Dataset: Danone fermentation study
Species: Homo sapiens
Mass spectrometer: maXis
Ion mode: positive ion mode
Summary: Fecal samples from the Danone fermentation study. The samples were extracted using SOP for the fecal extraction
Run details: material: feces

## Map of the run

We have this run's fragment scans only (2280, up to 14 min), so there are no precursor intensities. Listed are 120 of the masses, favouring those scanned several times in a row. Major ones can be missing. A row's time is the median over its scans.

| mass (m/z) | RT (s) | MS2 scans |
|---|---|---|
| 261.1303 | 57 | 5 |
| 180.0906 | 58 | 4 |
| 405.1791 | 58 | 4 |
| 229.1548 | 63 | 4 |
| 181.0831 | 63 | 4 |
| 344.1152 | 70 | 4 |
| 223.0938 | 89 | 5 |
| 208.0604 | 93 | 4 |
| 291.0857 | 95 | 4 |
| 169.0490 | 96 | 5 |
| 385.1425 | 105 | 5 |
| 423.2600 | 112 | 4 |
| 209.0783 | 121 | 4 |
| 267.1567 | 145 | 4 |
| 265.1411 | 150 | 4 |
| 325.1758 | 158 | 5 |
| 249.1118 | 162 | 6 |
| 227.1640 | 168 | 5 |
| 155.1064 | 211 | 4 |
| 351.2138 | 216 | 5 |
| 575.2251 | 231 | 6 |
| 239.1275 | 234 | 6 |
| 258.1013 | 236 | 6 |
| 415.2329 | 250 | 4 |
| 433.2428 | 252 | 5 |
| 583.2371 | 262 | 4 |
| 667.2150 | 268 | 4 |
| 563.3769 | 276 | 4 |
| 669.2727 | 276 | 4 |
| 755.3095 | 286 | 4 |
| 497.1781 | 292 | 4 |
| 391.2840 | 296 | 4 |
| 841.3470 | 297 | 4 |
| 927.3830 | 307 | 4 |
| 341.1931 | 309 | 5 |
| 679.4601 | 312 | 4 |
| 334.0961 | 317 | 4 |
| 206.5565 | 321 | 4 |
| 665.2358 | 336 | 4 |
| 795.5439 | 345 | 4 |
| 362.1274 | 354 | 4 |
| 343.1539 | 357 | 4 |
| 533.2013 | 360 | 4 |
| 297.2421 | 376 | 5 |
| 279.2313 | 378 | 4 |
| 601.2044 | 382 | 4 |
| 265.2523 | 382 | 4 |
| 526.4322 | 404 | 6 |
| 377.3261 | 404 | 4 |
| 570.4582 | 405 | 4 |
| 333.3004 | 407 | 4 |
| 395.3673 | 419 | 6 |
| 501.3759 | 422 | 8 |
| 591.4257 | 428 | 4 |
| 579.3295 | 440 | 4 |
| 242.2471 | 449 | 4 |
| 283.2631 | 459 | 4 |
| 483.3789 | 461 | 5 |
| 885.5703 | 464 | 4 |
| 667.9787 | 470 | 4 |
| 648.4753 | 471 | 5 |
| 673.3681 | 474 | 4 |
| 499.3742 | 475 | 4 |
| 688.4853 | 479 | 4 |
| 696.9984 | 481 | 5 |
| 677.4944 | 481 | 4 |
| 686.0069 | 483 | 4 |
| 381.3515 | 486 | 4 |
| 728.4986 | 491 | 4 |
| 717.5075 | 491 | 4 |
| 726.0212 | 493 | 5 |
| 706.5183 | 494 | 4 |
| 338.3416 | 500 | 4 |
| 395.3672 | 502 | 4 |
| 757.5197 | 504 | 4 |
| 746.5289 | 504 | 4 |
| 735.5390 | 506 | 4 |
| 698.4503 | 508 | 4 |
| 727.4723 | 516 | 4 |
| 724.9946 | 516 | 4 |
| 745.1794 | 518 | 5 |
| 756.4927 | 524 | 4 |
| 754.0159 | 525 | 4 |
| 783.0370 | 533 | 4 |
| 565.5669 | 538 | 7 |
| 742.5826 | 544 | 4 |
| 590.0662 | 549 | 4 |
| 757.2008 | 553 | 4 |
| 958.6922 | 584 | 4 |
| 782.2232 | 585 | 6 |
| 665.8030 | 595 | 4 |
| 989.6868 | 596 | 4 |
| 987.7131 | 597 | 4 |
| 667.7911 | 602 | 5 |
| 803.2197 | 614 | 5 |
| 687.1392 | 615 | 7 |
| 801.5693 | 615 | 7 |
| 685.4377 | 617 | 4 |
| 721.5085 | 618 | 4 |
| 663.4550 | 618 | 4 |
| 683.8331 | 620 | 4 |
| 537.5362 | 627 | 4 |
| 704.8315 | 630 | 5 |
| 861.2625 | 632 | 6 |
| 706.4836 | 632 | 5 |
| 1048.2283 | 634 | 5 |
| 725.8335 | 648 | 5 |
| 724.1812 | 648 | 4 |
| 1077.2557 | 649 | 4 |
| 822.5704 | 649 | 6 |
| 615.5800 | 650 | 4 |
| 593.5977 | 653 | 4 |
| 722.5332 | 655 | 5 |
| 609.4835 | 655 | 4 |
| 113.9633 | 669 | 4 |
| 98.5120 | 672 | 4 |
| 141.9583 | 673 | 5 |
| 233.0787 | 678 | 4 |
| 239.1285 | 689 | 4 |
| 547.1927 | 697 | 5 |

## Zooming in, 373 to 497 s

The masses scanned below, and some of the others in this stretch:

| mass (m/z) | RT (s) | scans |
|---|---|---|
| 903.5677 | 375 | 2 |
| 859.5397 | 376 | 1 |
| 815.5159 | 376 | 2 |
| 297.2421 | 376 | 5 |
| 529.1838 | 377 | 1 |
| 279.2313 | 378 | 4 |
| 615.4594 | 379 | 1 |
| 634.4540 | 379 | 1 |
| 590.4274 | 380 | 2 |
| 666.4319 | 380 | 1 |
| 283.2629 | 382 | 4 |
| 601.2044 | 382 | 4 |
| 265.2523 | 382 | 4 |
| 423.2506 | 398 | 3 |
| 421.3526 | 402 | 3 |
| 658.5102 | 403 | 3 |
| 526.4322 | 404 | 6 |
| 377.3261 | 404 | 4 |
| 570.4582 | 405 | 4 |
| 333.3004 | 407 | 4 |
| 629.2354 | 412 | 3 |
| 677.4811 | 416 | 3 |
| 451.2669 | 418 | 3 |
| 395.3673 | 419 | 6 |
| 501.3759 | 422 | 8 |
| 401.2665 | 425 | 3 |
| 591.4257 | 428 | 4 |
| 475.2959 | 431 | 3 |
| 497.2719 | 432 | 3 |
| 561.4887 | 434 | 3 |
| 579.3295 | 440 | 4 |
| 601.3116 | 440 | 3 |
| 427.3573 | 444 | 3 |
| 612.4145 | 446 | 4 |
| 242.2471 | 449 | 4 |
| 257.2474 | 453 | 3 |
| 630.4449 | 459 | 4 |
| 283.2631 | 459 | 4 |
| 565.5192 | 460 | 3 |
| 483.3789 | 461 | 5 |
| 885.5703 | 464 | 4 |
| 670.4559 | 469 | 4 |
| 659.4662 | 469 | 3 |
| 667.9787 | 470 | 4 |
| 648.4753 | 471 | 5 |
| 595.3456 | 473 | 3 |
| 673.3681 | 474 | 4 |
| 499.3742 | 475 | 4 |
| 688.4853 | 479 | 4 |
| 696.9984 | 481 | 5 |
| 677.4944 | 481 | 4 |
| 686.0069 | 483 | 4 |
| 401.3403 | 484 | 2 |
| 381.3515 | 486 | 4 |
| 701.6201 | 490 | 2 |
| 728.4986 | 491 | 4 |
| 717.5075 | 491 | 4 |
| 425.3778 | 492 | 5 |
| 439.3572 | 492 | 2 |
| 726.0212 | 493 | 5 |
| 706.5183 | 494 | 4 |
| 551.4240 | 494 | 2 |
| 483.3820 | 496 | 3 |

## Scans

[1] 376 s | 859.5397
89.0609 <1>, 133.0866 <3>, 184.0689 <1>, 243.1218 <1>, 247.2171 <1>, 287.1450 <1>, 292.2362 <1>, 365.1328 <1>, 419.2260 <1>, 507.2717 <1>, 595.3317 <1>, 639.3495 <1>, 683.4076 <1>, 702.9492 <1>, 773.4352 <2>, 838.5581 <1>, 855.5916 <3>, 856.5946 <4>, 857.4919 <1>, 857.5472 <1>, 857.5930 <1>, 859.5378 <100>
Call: Tentative composition C43H80NaO15+. This scan alone may not settle the call.

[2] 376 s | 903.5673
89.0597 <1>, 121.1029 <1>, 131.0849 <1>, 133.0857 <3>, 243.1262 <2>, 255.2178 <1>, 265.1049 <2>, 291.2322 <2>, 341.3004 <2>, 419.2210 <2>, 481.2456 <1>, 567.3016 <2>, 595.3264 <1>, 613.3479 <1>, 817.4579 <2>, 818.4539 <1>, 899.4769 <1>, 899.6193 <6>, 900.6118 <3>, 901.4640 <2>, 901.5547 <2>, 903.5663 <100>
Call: Tentative composition C45H84NaO16+. This ion alone may not settle the call.

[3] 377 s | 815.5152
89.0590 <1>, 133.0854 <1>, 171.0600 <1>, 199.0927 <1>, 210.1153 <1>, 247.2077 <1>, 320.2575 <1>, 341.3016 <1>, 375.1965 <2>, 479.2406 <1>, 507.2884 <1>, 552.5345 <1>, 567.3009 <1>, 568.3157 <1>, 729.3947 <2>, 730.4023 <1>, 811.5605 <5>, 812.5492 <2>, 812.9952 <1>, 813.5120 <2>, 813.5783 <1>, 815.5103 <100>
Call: Tentative composition C41H76NaO14+. This ion alone may not settle the call.

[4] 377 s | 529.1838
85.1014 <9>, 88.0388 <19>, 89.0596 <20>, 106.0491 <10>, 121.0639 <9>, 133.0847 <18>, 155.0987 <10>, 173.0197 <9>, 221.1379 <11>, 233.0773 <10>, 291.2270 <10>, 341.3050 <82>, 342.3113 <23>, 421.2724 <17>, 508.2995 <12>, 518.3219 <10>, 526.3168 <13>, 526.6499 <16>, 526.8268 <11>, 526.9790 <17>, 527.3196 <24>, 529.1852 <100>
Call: By mass alone: 106.0491 C3H8NO3+, 89.0596 C4H9O2+, 88.0388 C3H6NO2+, 85.1014 C6H13+. Commonly read as 89.0596 (polyethylene glycol unit), though other structures fit. No formula scored well. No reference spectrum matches.

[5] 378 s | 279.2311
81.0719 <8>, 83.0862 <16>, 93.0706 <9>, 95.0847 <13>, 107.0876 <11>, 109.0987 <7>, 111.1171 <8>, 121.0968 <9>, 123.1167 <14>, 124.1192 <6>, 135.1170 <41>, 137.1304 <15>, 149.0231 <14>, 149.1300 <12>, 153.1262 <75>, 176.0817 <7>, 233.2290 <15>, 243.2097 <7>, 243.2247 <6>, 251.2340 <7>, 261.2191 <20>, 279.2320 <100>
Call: Ion formula C18H31O2+; adduct and structure open. This scan alone may not settle the call. Estimated probability 0.98.
Assigned peaks:
- 83.0862 C6H11+ (loss of C12H20O2)
- 93.0706 C7H9+ (loss of C11H22O2)
- 95.0847 C7H11+ (loss of C11H20O2)
- 111.1171 C8H15+ (loss of C10H16O2)
- 123.1167 C9H15+ (loss of C9H16O2)
- 135.1170 C10H15+ (loss of C8H16O2)
- 153.1262 C10H17O+ (loss of C8H14O)
- 243.2097 C18H27+ (loss of 2 H2O)
- 261.2191 C18H29O+ (loss of H2O)
- 279.2320 precursor

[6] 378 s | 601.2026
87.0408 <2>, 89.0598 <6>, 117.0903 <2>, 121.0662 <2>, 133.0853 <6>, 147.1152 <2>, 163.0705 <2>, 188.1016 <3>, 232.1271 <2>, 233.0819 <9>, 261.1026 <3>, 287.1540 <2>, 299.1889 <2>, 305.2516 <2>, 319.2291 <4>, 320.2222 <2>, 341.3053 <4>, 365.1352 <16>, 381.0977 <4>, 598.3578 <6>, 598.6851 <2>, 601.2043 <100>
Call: Tentative composition C32H34NaO10+. This scan alone may not settle the call.

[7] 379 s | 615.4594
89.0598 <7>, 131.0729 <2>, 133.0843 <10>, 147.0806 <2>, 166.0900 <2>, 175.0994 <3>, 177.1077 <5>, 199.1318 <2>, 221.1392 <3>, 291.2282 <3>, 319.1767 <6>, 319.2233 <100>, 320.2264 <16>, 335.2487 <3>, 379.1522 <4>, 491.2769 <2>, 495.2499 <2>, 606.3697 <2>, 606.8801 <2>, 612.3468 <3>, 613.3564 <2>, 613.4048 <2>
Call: Tentative composition C36H64NaO6+. This scan alone may not settle the call. Estimated probability 0.84.
Assigned peaks:
- 319.2233 C18H32NaO3+

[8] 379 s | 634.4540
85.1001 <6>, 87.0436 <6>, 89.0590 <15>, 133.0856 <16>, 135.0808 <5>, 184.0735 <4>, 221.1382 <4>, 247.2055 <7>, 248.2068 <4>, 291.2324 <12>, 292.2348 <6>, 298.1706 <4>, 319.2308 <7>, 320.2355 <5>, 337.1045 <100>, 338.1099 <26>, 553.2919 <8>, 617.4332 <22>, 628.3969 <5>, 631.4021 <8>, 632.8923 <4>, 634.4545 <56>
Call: Tentative composition C33H64NO10+. This scan alone may not settle the call.

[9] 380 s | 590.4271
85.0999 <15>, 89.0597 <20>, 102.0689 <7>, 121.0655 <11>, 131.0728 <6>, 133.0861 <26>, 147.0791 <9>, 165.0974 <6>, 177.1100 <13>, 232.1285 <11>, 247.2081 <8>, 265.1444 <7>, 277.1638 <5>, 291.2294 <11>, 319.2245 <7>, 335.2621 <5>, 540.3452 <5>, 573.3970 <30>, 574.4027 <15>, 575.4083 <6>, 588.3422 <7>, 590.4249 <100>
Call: Tentative composition C31H60NO9+. Estimated probability 0.79.
Assigned peaks:
- 85.0999 C6H13+
- 147.0791 C10H11O+
- 265.1444 C18H19NO+•
- 277.1638 C13H25O6+
- 291.2294 C19H31O2+
- 319.2245 C20H31O3+
- 573.3970 C31H57O9+ (loss of NH3)
- 590.4249 precursor

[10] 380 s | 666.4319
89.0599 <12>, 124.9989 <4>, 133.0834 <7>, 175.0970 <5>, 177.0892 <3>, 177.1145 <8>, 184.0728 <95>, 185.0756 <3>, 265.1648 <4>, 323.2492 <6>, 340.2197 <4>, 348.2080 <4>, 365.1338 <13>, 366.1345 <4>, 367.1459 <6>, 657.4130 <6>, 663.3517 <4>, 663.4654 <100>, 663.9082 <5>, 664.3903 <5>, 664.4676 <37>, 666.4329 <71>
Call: Ion formula C33H65NO10P+; adduct and structure open. This scan alone may not settle the call.

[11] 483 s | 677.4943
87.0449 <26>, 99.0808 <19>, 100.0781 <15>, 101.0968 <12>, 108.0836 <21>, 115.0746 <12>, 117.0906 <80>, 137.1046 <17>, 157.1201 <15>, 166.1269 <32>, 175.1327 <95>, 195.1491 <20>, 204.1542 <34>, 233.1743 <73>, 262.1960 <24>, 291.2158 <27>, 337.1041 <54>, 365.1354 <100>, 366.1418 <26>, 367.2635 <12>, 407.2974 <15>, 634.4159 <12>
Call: Tentative composition C40H69O8+. This scan alone may not settle the call.

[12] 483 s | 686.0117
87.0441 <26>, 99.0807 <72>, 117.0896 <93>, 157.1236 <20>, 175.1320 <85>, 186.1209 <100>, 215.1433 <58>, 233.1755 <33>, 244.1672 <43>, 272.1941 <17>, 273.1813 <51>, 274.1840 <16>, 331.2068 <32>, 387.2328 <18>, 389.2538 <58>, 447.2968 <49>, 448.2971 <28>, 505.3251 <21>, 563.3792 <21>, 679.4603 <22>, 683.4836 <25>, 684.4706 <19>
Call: By mass alone: 99.0807 C6H11O+, 87.0441 C4H7O2+. No formula scored well. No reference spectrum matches.

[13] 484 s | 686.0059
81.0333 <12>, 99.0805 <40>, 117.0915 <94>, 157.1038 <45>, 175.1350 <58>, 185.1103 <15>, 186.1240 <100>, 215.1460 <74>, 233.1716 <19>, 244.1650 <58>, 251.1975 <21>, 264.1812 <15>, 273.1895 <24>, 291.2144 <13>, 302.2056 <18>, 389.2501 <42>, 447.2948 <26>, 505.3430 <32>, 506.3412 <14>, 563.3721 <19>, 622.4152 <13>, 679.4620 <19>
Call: By mass alone: 117.0915 C6H13O2+, 99.0805 C6H11O+. No formula scored well. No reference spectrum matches.

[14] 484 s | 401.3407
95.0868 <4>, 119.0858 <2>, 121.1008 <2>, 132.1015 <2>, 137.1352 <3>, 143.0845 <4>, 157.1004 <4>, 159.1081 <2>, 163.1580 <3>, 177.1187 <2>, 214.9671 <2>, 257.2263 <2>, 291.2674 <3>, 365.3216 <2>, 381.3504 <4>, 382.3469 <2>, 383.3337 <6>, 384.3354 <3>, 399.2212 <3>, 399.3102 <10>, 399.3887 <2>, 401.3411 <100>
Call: Tentative composition C27H45O2+.

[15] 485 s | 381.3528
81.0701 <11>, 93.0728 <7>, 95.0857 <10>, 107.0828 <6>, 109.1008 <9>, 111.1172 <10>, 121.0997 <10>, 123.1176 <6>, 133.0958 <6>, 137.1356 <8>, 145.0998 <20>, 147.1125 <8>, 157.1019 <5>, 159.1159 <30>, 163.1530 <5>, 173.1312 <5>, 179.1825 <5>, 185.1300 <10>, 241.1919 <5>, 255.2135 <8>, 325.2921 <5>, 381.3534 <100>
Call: By mass alone: 173.1312 C13H17+, 159.1159 C12H15+, 147.1125 C6H15N2O2+, 145.0998 C11H13+, 111.1172 C8H15+, 109.1008 C8H13+, 95.0857 C7H11+, 81.0701 C6H9+. Tentative formulas, best first: C28H45+, score 0.41. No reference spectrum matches.

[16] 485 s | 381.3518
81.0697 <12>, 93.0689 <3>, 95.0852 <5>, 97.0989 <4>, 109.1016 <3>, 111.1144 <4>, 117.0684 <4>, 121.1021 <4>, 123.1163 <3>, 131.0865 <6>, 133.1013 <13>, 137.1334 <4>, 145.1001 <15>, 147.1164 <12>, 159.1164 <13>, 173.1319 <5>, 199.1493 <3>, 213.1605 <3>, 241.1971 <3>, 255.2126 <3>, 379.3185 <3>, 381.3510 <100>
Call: Ion C28H45+, likely [M+H-2H2O]+ of C28H48O2; structure open. Estimated probability 0.80. Likely class: Steroids and steroid derivatives.
Structure candidates for C28H48O2 [M+H-2H2O]+, most likely first:
- 10% CC(C)C(C)CCC(C)C1CCC2C3C(O)C=C4CC(O)CCC4(C)C3CCC12C
- 90% none of these
Assigned peaks:
- 81.0697 C6H9+
- 93.0689 C7H9+
- 95.0852 C7H11+
- 109.1016 C8H13+
- 123.1163 C9H15+
- 133.1013 C10H13+
- 145.1001 C11H13+
- 147.1164 C11H15+
- 159.1164 C12H15+
- 173.1319 C13H17+
- 381.3510 precursor

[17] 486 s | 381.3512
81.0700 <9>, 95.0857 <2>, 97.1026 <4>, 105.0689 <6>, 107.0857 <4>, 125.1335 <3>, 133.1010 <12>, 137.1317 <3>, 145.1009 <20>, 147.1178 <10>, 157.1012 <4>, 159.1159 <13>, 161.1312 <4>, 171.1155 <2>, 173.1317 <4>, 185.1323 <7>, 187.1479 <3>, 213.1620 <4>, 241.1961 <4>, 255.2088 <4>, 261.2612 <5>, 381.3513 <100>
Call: Ion C28H45+, likely [M+H-2H2O]+ of C28H48O2; structure open. Estimated probability 0.79.
Structure candidates for C28H48O2 [M+H-2H2O]+, most likely first:
- 10% CC(C)C(C)CCC(C)C1CCC2C3C(O)C=C4CC(O)CCC4(C)C3CCC12C
- 90% none of these
Assigned peaks:
- 81.0700 C6H9+
- 95.0857 C7H11+
- 105.0689 C8H9+
- 107.0857 C8H11+
- 133.1010 C10H13+
- 137.1317 C10H17+
- 145.1009 C11H13+
- 157.1012 C12H13+
- 159.1159 C12H15+
- 161.1312 C12H17+
- 171.1155 C13H15+
- 173.1317 C13H17+
- 185.1323 C14H17+ (loss of C14H28)
- 187.1479 C14H19+ (loss of C14H26)
- 213.1620 C16H21+ (loss of C12H24)
- 255.2088 C19H27+ (loss of C9H18)
- 381.3513 precursor

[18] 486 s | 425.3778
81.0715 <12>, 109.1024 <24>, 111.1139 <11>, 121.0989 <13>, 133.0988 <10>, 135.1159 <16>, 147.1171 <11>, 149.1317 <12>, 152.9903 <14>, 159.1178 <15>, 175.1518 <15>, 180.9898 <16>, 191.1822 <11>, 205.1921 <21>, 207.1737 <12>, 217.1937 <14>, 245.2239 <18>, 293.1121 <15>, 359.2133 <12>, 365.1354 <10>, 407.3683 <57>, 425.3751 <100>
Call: Ion formula C30H49O+; adduct and structure open.

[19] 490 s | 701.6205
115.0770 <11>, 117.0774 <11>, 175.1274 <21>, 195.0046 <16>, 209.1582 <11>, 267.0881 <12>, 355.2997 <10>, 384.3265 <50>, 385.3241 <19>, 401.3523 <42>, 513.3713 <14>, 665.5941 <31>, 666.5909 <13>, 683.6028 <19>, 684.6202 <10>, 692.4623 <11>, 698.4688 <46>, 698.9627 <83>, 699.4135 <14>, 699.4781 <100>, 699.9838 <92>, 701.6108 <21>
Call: Ion formula C44H81N2O4+; adduct and structure open. This scan alone may not settle the call. Much of the strong signal is not assigned to this ion.

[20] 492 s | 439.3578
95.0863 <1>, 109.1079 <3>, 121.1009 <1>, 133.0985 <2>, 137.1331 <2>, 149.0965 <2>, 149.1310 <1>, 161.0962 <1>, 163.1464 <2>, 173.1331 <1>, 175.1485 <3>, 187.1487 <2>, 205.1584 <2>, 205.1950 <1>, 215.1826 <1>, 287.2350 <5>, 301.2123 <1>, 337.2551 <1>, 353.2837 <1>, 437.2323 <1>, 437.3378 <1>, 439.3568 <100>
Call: Ion formula C30H47O2+; adduct and structure open.

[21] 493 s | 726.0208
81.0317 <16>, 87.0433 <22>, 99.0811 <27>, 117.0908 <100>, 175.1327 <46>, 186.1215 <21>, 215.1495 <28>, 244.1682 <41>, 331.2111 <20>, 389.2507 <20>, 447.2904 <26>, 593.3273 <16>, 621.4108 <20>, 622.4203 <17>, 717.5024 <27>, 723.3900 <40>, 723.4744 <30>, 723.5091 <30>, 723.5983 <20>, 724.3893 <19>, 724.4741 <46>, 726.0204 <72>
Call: By mass alone: 117.0908 C6H13O2+, 99.0811 C6H11O+, 87.0433 C4H7O2+. No formula scored well. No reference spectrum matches.

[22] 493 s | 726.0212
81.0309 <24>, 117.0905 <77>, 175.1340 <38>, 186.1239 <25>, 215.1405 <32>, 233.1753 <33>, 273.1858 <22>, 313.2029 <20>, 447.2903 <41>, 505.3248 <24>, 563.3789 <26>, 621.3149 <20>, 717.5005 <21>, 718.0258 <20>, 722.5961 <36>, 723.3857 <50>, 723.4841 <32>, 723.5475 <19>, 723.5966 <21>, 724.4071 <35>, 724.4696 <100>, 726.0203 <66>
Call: No formula scored well. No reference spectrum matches.

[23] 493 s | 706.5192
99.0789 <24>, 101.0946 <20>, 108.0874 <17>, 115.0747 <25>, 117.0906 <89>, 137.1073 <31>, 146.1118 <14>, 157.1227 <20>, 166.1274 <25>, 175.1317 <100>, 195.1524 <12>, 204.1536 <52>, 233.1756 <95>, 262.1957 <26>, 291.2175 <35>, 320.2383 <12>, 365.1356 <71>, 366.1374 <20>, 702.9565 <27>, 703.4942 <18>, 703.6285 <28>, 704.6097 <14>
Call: By mass alone: 157.1227 C9H17O2+, 137.1073 C8H13N2+. No formula scored well. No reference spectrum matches.

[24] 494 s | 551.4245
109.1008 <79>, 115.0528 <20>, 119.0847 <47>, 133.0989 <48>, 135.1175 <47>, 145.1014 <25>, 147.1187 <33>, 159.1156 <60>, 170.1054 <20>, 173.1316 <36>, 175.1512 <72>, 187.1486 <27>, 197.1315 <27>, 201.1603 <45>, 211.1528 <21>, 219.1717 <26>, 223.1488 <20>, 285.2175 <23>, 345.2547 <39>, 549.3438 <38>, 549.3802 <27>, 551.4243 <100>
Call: Tentative composition C40H55O+.

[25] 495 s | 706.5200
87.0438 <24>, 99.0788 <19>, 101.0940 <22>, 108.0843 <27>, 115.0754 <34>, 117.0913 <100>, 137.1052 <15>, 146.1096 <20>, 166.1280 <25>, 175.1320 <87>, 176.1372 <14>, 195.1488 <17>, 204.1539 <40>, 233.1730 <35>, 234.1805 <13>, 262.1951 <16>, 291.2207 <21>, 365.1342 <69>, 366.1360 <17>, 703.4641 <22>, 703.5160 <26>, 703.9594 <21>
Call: By mass alone: 117.0913 C6H13O2+, 115.0754 C6H11O2+, 87.0438 C4H7O2+. No formula scored well. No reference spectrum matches.

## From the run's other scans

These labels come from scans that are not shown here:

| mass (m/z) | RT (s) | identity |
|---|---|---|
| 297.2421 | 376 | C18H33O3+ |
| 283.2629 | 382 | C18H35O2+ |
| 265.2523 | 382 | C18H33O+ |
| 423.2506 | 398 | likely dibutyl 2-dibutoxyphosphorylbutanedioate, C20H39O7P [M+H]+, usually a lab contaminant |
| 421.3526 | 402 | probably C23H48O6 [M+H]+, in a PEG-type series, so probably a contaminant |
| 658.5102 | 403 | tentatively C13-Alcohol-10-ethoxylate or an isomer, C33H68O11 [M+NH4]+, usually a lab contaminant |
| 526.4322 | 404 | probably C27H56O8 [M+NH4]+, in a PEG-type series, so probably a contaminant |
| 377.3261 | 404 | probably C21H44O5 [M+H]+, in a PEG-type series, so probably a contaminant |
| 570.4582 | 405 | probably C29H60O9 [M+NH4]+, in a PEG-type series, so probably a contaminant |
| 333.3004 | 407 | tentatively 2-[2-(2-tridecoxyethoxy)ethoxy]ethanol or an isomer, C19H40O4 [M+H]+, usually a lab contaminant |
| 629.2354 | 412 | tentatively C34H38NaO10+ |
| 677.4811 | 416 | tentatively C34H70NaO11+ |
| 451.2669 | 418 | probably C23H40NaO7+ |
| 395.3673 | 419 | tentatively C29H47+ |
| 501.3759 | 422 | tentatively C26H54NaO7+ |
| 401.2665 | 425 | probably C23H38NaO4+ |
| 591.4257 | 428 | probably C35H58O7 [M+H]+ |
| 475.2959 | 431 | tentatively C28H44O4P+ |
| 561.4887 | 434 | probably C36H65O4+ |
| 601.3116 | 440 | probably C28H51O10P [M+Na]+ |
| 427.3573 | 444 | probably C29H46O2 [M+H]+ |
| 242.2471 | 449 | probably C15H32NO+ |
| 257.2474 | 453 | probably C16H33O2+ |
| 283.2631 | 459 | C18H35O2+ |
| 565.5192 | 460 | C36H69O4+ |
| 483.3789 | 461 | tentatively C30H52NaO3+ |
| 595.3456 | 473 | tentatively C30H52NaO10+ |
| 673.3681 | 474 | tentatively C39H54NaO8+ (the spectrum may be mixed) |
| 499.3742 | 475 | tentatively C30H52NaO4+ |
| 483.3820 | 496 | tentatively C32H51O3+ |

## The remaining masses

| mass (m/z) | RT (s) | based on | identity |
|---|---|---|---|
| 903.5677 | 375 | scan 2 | tentatively C45H84NaO16+ |
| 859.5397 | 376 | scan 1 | tentatively C43H80NaO15+ |
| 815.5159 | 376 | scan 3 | tentatively C41H76NaO14+ |
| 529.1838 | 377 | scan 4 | not assigned |
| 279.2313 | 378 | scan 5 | probably C18H31O2+ |
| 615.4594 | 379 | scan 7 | tentatively C36H64NaO6+ |
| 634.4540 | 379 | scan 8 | tentatively C33H64NO10+ |
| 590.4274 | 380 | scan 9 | tentatively C31H60NO9+ |
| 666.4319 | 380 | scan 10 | probably C33H65NO10P+ |
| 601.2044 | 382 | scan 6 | tentatively C32H34NaO10+ |
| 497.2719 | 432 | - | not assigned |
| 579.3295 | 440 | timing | probably [M+H]+ of the molecule that gives 601.3116 (C28H51O10P) |
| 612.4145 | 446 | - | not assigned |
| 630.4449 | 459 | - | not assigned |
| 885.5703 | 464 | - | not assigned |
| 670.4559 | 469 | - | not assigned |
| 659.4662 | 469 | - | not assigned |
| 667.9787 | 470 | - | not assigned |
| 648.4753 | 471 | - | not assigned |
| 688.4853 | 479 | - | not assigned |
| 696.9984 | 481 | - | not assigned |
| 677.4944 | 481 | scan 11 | tentatively C40H69O8+ |
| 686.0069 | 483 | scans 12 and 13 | not assigned |
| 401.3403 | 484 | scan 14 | tentatively C27H45O2+ |
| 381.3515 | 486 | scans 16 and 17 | probably C28H48O2 [M+H-2H2O]+ |
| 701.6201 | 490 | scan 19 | probably C44H81N2O4+ (the spectrum may be mixed) |
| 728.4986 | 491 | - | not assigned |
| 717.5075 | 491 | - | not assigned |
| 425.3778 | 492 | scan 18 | probably C30H49O+ |
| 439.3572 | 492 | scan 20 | probably C30H47O2+ |
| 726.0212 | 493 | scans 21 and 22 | not assigned |
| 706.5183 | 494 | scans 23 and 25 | not assigned |
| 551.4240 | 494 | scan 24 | tentatively C40H55O+ |

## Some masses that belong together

- At 440 s, 2 masses probably come from one molecule, C28H51O10P: 601.3116 [M+Na]+ and 579.3295 [M+H]+.